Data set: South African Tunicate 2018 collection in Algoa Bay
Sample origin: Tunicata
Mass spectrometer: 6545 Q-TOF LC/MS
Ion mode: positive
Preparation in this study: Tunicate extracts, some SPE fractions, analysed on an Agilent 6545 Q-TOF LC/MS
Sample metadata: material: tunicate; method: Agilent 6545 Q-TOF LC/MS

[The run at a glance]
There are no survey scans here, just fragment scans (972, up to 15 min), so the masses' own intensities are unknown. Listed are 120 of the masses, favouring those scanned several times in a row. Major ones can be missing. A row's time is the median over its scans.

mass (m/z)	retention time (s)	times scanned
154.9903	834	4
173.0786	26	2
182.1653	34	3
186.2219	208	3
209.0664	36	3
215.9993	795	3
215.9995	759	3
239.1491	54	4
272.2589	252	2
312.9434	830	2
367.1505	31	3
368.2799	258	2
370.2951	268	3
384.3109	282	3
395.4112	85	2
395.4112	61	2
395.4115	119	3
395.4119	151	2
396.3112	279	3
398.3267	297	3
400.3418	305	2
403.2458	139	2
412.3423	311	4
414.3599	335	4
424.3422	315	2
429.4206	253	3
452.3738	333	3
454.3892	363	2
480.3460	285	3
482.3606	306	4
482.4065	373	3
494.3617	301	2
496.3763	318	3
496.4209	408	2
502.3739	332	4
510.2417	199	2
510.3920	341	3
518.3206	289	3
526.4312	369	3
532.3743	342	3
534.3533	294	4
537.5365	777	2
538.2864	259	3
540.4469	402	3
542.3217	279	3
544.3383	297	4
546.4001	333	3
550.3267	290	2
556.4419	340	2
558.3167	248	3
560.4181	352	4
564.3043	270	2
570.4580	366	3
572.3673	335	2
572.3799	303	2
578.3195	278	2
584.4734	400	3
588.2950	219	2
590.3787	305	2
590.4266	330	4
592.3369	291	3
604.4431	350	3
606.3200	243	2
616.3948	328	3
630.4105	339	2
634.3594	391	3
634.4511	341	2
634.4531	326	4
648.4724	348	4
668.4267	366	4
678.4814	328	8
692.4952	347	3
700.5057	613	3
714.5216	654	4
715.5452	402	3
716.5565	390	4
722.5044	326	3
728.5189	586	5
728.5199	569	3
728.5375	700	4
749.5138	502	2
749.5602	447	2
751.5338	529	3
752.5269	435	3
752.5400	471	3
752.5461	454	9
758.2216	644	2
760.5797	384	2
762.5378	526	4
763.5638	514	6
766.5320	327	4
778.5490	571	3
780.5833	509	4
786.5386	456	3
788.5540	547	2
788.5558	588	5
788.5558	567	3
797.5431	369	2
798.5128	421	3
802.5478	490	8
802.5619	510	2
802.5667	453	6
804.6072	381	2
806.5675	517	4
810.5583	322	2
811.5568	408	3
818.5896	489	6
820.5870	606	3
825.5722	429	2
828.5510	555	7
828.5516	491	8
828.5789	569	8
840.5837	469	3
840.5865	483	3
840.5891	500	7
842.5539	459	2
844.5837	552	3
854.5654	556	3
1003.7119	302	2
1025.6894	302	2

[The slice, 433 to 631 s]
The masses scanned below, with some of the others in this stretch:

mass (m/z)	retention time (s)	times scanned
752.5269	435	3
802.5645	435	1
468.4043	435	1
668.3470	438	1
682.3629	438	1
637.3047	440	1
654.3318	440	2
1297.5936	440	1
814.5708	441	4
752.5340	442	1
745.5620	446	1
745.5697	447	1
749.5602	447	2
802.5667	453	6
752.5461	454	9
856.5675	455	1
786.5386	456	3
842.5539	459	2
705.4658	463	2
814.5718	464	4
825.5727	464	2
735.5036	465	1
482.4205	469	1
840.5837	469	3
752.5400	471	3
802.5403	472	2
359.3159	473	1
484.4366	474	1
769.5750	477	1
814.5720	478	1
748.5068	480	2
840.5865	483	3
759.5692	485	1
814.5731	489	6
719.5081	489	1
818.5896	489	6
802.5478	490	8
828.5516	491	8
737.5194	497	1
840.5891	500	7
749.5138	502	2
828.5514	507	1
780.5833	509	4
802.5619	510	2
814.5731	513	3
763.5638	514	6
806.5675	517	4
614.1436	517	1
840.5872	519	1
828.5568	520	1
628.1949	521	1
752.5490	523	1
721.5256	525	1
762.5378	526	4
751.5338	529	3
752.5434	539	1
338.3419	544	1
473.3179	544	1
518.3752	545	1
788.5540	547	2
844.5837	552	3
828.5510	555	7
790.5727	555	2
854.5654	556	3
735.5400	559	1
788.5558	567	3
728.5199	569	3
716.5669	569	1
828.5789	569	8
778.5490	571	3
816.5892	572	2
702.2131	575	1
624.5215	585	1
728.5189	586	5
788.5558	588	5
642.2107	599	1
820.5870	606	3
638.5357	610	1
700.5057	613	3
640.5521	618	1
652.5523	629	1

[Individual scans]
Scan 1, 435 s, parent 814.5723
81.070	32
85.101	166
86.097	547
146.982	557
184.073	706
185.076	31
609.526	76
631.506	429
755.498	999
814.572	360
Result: [M+Na]+ of PC O-38:6, C46H82NO7P.
Peaks:
  814.572 = precursor
  755.498 = C43H73NaO7P+
  146.982 = C2H5NaO4P+
  86.097 = C5H12N+
  85.101 = C6H13+

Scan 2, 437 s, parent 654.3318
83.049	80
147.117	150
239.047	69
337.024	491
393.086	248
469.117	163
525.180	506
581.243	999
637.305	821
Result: [M+NH4]+ of C33H50O8P2; best candidate, uncertain: CC(C)(C)c1ccc(OP2(=O)OCC3(CO2)COP(=O)(Oc2ccc(C(C)(C)C)cc2C(C)(C)C)OC3)c(C(C)(C)C)c1.
Possible structures for C33H50O8P2 [M+NH4]+ (probability):
  CC(C)(C)c1ccc(OP2(=O)OCC3(CO2)COP(=O)(Oc2ccc(C(C)(C)C)cc2C(C)(C)C)OC3)c(C(C)(C)C)c1: 0.66
  something else: 0.34
Peaks:
  637.305 = C33H51O8P2+
  581.243 = C29H43O8P2+
  525.180 = C25H35O8P2+
  469.117 = C21H27O8P2+
  393.086 = C15H23O8P2+
  239.047 = C11H12O4P+
  147.117 = C11H15+
  83.049 = C5H7O+

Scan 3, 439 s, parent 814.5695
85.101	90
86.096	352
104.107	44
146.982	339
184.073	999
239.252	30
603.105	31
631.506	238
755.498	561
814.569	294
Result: Composition C46H82NNaO7P+; not identified further. Likely class: Glycerophospholipids.
Peaks:
  814.569 = precursor
  755.498 = C43H73NaO7P+
  146.982 = C2H5NaO4P+
  104.107 = C5H14NO+
  86.096 = C5H12N+
  85.101 = C6H13+

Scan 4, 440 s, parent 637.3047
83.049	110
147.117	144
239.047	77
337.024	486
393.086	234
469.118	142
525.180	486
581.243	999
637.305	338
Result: Appears at about the same time as scan 2, and the two masses fit one molecule, C33H50O8P2, as [M+NH4]+ there and [M+H]+ here. The ion is then C33H51O8P2+.
Peaks:
  637.305 = precursor
  581.243 = C29H43O8P2+
  525.180 = C25H35O8P2+
  469.118 = C21H27O8P2+
  393.086 = C15H23O8P2+
  239.047 = C11H12O4P+
  147.117 = C11H15+
  83.049 = C5H7O+

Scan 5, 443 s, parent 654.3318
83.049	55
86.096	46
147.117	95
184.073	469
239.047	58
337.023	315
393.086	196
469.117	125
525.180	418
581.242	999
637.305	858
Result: Best ion formula, uncertain: C33H54NO8P2+.
Peaks:
  637.305 = C33H51O8P2+
  581.242 = C29H43O8P2+
  525.180 = C25H35O8P2+
  469.117 = C21H27O8P2+
  393.086 = C15H23O8P2+
  337.023 = C11H15O8P2+
  239.047 = C11H12O4P+
  147.117 = C11H15+
  83.049 = C5H7O+

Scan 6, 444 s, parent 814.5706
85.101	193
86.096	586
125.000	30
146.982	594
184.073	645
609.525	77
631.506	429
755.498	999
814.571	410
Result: [M+Na]+ of PC O-38:6, C46H82NO7P.
Peaks:
  814.571 = precursor
  755.498 = C43H73NaO7P+
  146.982 = C2H5NaO4P+
  86.096 = C5H12N+
  85.101 = C6H13+

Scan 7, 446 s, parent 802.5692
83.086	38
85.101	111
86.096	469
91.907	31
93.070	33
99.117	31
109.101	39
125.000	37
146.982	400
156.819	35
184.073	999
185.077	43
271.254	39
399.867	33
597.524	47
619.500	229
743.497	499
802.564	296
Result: Best ion formula, uncertain: C45H82NNaO7P+. Likely class: Glycerophospholipids.
Peaks:
  802.564 = precursor
  743.497 = C42H73NaO7P+
  146.982 = C2H5NaO4P+
  86.096 = C5H12N+
  85.101 = C6H13+

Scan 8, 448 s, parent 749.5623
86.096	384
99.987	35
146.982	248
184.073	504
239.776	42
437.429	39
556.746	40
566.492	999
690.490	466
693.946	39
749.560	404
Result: Ion C41H79N2NaO6P+, likely [M+Na]+ of C41H79N2O6P; structure open. Likely class: Sphingolipids.
Peaks:
  749.560 = precursor
  146.982 = C2H5NaO4P+
  86.096 = C5H12N+

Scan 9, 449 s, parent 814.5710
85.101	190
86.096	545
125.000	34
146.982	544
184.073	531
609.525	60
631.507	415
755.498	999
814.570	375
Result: [M+Na]+ of PC O-38:6, C46H82NO7P.
Peaks:
  814.570 = precursor
  755.498 = C43H73NaO7P+
  146.982 = C2H5NaO4P+
  86.096 = C5H12N+
  85.101 = C6H13+

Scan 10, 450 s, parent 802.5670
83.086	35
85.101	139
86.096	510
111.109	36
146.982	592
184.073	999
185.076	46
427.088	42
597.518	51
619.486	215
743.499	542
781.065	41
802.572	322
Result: Best ion formula, uncertain: C45H82NNaO7P+. A better scan would help confirm this.
Peaks:
  802.572 = precursor
  743.499 = C42H73NaO7P+
  146.982 = C2H5NaO4P+
  86.096 = C5H12N+
  85.101 = C6H13+

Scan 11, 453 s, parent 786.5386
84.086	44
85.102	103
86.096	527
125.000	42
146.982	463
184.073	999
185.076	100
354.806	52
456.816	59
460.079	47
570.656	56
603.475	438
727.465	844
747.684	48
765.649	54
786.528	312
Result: Composition C44H78NNaO7P+; not identified further.
Peaks:
  727.465 = C41H69NaO7P+
  146.982 = C2H5NaO4P+
  86.096 = C5H12N+
  85.102 = C6H13+

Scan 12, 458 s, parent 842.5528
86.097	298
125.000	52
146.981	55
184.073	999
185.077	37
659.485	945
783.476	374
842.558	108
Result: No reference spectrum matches. Formula: undetermined. Precursor loses C3H9N to 783.476. Small ions: 86.097 C5H12N+.

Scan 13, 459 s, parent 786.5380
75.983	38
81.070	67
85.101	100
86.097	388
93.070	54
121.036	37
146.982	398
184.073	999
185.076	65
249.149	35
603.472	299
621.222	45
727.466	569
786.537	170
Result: Composition C44H78NNaO7P+; not identified further.
Peaks:
  786.537 = precursor
  727.466 = C41H69NaO7P+
  146.982 = C2H5NaO4P+
  93.070 = C7H9+
  86.097 = C5H12N+
  85.101 = C6H13+
  81.070 = C6H9+

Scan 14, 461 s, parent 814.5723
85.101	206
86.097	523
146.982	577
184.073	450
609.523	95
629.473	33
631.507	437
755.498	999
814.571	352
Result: [M+Na]+ of PC O-38:6, C46H82NO7P.
Peaks:
  814.571 = precursor
  755.498 = C43H73NaO7P+
  146.982 = C2H5NaO4P+
  86.097 = C5H12N+
  85.101 = C6H13+

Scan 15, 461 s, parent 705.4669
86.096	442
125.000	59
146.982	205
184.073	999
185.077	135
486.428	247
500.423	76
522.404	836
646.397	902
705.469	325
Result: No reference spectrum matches. Formula: undetermined. Precursor loses C3H9N to 646.397. Small ions: 86.096 C5H12N+.

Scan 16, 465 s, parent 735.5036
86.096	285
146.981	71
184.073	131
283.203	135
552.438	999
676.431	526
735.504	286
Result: Tentatively the lipid SM 34:4;O3 (C39H73N2O7P, [M+Na]+).
Peaks:
  735.504 = precursor
  676.431 = C36H64NNaO7P+
  86.096 = C5H12N+

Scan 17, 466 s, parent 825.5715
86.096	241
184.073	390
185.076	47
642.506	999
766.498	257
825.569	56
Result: Ion C43H83N2NaO9P+, likely [M+Na]+ of C43H83N2O9P; structure open.
Possible structures for C43H83N2O9P [M+Na]+ (probability):
  CCCCCCCCCCCCCC=CC(O)C(COP(=O)([O-])OCC[N+](C)(C)C)NC(=O)CCCCCCC1C(O)CC(O)C1C=CC(O)CCCCC: 0.17
  something else: 0.83
Peaks:
  825.569 = precursor
  766.498 = C40H74NNaO9P+
  86.096 = C5H12N+

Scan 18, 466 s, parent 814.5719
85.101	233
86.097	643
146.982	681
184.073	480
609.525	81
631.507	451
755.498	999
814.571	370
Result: [M+Na]+ of PC O-38:6, C46H82NO7P.
Peaks:
  814.571 = precursor
  755.498 = C43H73NaO7P+
  146.982 = C2H5NaO4P+
  86.097 = C5H12N+
  85.101 = C6H13+

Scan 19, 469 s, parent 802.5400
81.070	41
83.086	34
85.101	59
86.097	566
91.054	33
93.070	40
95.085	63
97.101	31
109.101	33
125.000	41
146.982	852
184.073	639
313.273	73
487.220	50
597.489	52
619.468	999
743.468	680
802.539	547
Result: Best ion formula, uncertain: C44H78NNaO8P+.
Peaks:
  802.539 = precursor
  743.468 = C41H69NaO8P+
  487.220 = C25H37NaO6P+
  313.273 = C19H37O3+
  146.982 = C2H5NaO4P+
  95.085 = C7H11+
  86.097 = C5H12N+
  85.101 = C6H13+
  81.070 = C6H9+

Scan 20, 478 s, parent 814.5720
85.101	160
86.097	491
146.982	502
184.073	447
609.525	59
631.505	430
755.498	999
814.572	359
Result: [M+Na]+ of PC O-38:6, C46H82NO7P.
Peaks:
  814.572 = precursor
  755.498 = C43H73NaO7P+
  146.982 = C2H5NaO4P+
  86.097 = C5H12N+
  85.101 = C6H13+

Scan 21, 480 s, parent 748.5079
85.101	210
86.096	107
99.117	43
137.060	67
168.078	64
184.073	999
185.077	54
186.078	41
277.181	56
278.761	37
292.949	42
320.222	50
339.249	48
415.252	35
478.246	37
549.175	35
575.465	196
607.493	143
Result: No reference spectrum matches. Formula: undetermined. Precursor loses C2H8NO4P to 607.493. Small ions: 86.096 C5H12N+, 85.101 C6H13+.

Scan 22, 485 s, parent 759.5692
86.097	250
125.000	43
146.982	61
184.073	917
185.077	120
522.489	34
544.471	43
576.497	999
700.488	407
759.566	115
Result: Best ion formula, uncertain: C39H81N2NaO8P+. Likely class: Sphingolipids. A better scan would help confirm this.
Peaks:
  759.566 = precursor
  700.488 = C36H72NNaO8P+
  146.982 = C2H5NaO4P+
  86.097 = C5H12N+

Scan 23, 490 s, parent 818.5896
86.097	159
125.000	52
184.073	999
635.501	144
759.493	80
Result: Tentatively the lipid PC 36:2;O2 (C44H84NO10P, [M+H]+).
Peaks:
  125.000 = C2H6O4P+
  86.097 = C5H12N+

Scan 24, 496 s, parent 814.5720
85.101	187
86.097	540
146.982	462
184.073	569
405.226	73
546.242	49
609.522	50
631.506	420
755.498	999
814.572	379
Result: [M+Na]+ of PC O-38:6, C46H82NO7P.
Peaks:
  814.572 = precursor
  755.498 = C43H73NaO7P+
  146.982 = C2H5NaO4P+
  86.097 = C5H12N+
  85.101 = C6H13+

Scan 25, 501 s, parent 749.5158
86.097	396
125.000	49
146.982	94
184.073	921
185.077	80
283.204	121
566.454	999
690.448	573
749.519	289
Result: Composition C40H75N2NaO7P+; not identified further.
Peaks:
  749.519 = precursor
  690.448 = C37H66NNaO7P+
  146.982 = C2H5NaO4P+
  86.097 = C5H12N+

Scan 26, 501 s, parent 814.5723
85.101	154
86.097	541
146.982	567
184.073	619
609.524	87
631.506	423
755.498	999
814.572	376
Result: [M+Na]+ of PC O-38:6, C46H82NO7P.
Peaks:
  814.572 = precursor
  755.498 = C43H73NaO7P+
  146.982 = C2H5NaO4P+
  86.097 = C5H12N+
  85.101 = C6H13+

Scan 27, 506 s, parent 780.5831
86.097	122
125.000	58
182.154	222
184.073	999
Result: Ion C45H83NO7P+, likely [M+H]+ of C45H82NO7P; structure open.
Peaks:
  182.154 = C11H20NO+
  125.000 = C2H6O4P+
  86.097 = C5H12N+

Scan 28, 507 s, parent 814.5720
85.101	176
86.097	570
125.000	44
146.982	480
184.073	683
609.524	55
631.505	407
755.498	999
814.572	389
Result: [M+Na]+ of PC O-38:6, C46H82NO7P.
Peaks:
  814.572 = precursor
  755.498 = C43H73NaO7P+
  146.982 = C2H5NaO4P+
  86.097 = C5H12N+
  85.101 = C6H13+

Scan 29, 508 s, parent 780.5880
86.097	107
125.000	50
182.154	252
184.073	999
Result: Composition C45H83NO7P+; not identified further.
Peaks:
  182.154 = C11H20NO+
  125.000 = C2H6O4P+
  86.097 = C5H12N+

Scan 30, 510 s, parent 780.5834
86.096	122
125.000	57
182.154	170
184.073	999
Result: Ion C45H83NO7P+, likely [M+H]+ of C45H82NO7P; structure open.
Peaks:
  182.154 = C11H20NO+
  125.000 = C2H6O4P+
  86.096 = C5H12N+

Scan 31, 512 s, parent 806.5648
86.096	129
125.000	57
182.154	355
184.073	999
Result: [M+H]+ of PC 38:6, C46H80NO8P.
Peaks:
  182.154 = C11H20NO+
  125.000 = C2H6O4P+
  86.096 = C5H12N+

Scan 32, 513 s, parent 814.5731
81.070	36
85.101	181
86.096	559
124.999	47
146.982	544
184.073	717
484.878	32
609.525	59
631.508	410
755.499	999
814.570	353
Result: [M+Na]+ of PC O-38:6, C46H82NO7P.
Peaks:
  814.570 = precursor
  755.499 = C43H73NaO7P+
  146.982 = C2H5NaO4P+
  86.096 = C5H12N+
  85.101 = C6H13+

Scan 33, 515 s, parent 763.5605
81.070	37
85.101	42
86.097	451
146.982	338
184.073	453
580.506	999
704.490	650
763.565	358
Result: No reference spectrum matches. Formula: undetermined. Precursor loses C3H9N to 704.490. Small ions: 86.097 C5H12N+.

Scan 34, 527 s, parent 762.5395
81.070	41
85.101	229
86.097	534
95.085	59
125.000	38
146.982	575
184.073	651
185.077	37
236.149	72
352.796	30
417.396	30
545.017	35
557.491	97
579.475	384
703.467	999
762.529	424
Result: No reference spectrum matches. Formula: undetermined. Precursor loses C3H9N to 703.467. Small ions: 95.085 C7H11+, 86.097 C5H12N+, 85.101 C6H13+.

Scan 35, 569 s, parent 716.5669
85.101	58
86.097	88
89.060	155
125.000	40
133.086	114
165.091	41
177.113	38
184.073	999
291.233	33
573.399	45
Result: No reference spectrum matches. Formula: undetermined. Small ions: 89.060 C4H9O2+, 86.097 C5H12N+, 85.101 C6H13+. Possible markers: 89.060 (polyethylene glycol unit).

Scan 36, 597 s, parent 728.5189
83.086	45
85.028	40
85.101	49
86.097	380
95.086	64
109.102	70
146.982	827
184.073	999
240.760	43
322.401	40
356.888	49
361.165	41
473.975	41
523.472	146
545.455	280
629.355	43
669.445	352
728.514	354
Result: Best ion formula, uncertain: C38H76NNaO8P+. Likely class: Glycerophospholipids.
Peaks:
  728.514 = precursor
  669.445 = C35H67NaO8P+
  146.982 = C2H5NaO4P+
  109.102 = C8H13+
  95.086 = C7H11+
  86.097 = C5H12N+
  85.101 = C6H13+
  85.028 = C4H5O2+
  83.086 = C6H11+

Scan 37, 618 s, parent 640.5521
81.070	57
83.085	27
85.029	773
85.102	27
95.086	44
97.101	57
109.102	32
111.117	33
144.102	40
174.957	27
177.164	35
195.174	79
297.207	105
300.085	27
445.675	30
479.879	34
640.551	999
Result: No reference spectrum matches. Ranked ion formulas (unconfirmed): C38H74NO6+ 0.84. If C38H74NO6+: assigned product ions: 297.207 C17H29O4+, 195.174 C13H23O+, 177.164 C13H21+, 111.117 C8H15+, 109.102 C8H13+, 97.101 C7H13+, 95.086 C7H11+, 85.029 C4H5O2+, 81.070 C6H9+.

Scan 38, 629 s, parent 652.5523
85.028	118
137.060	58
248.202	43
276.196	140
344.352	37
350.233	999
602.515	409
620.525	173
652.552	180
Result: Ion C39H74NO6+, likely [M+H]+ of C39H73NO6; structure open.
Peaks:
  652.552 = precursor
  620.525 = C38H70NO5+
  602.515 = C38H68NO4+
  350.233 = C20H32NO4+
  276.196 = C17H26NO2+
  248.202 = C16H26NO+
  137.060 = C8H9O2+
  85.028 = C4H5O2+

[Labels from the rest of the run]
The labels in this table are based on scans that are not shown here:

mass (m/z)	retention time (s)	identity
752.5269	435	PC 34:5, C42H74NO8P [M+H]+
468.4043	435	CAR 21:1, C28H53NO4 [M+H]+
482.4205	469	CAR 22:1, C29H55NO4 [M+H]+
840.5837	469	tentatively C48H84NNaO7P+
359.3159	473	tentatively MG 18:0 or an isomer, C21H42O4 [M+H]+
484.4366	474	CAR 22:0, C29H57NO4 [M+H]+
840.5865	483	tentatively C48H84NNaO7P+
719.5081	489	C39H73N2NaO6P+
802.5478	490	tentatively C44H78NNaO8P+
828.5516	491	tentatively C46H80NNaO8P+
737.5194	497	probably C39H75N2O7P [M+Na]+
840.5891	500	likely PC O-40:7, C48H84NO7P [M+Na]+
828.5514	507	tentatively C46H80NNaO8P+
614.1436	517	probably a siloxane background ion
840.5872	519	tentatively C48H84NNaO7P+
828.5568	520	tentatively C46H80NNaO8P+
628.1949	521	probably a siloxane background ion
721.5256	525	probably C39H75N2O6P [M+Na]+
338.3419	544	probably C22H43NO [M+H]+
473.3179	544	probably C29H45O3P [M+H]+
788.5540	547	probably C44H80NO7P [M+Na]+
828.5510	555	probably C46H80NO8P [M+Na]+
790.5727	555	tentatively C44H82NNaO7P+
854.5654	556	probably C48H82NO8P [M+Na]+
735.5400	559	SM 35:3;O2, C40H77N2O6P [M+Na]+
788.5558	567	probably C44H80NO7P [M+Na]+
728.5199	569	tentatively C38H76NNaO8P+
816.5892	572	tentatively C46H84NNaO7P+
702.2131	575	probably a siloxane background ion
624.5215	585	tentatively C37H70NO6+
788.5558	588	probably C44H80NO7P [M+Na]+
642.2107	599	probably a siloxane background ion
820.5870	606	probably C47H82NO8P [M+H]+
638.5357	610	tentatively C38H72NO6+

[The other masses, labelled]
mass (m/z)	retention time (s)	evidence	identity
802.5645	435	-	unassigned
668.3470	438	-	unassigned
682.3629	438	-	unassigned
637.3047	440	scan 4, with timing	probably [M+H]+ of the molecule that gives 654.3318 (C33H50O8P2), usually a lab contaminant
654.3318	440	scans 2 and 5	tentatively CC(C)(C)c1ccc(OP2(=O)OCC3(CO2)COP(=O)(Oc2ccc(C(C)(C)C)cc2C(C)(C)C)OC3)c(C(C)(C)C)c1, C33H50O8P2 [M+NH4]+, usually a lab contaminant
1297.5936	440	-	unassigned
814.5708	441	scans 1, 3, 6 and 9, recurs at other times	PC O-38:6, C46H82NO7P [M+Na]+ (perhaps background, or a peak's tail)
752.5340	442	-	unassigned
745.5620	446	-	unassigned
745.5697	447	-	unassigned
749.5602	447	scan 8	probably C41H79N2O6P [M+Na]+
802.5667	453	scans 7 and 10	tentatively C45H82NNaO7P+
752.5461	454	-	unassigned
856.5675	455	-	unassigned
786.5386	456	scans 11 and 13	C44H78NNaO7P+
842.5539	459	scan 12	unassigned
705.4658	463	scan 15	unassigned
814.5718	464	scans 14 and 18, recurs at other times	PC O-38:6, C46H82NO7P [M+Na]+ (perhaps background, or a peak's tail)
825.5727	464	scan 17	probably C43H83N2O9P [M+Na]+
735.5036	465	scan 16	tentatively SM 34:4;O3, C39H73N2O7P [M+Na]+
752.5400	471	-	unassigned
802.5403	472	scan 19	tentatively C44H78NNaO8P+
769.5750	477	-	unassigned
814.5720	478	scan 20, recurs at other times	PC O-38:6, C46H82NO7P [M+Na]+ (perhaps background, or a peak's tail)
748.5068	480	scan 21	unassigned
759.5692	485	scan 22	tentatively C39H81N2NaO8P+
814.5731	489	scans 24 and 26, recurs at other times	PC O-38:6, C46H82NO7P [M+Na]+ (perhaps background, or a peak's tail)
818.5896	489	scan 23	tentatively PC 36:2;O2, C44H84NO10P [M+H]+
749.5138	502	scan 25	C40H75N2NaO7P+
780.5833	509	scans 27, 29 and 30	probably C45H82NO7P [M+H]+
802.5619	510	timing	probably [M+Na]+ of the molecule that gives 780.5833 (C45H82NO7P)
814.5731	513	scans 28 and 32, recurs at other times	PC O-38:6, C46H82NO7P [M+Na]+ (perhaps background, or a peak's tail)
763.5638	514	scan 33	unassigned
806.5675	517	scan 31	PC 38:6, C46H80NO8P [M+H]+
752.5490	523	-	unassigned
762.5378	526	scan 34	unassigned
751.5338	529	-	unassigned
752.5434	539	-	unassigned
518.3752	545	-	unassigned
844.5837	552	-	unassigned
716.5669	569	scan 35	unassigned
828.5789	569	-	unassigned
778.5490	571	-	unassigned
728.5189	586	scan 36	tentatively C38H76NNaO8P+
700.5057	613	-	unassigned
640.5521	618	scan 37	unassigned
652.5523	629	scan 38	probably C39H73NO6 [M+H]+

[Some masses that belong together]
- At 440 s, 2 masses probably come from one molecule, tentatively CC(C)(C)c1ccc(OP2(=O)OCC3(CO2)COP(=O)(Oc2ccc(C(C)(C)C)cc2C(C)(C)C)OC3)c(C(C)(C)C)c1 (C33H50O8P2), usually a lab contaminant: 654.3318 [M+NH4]+ and 637.3047 [M+H]+.
- At 509 s, 2 masses probably come from one molecule, C45H82NO7P: 780.5833 [M+H]+ and 802.5619 [M+Na]+.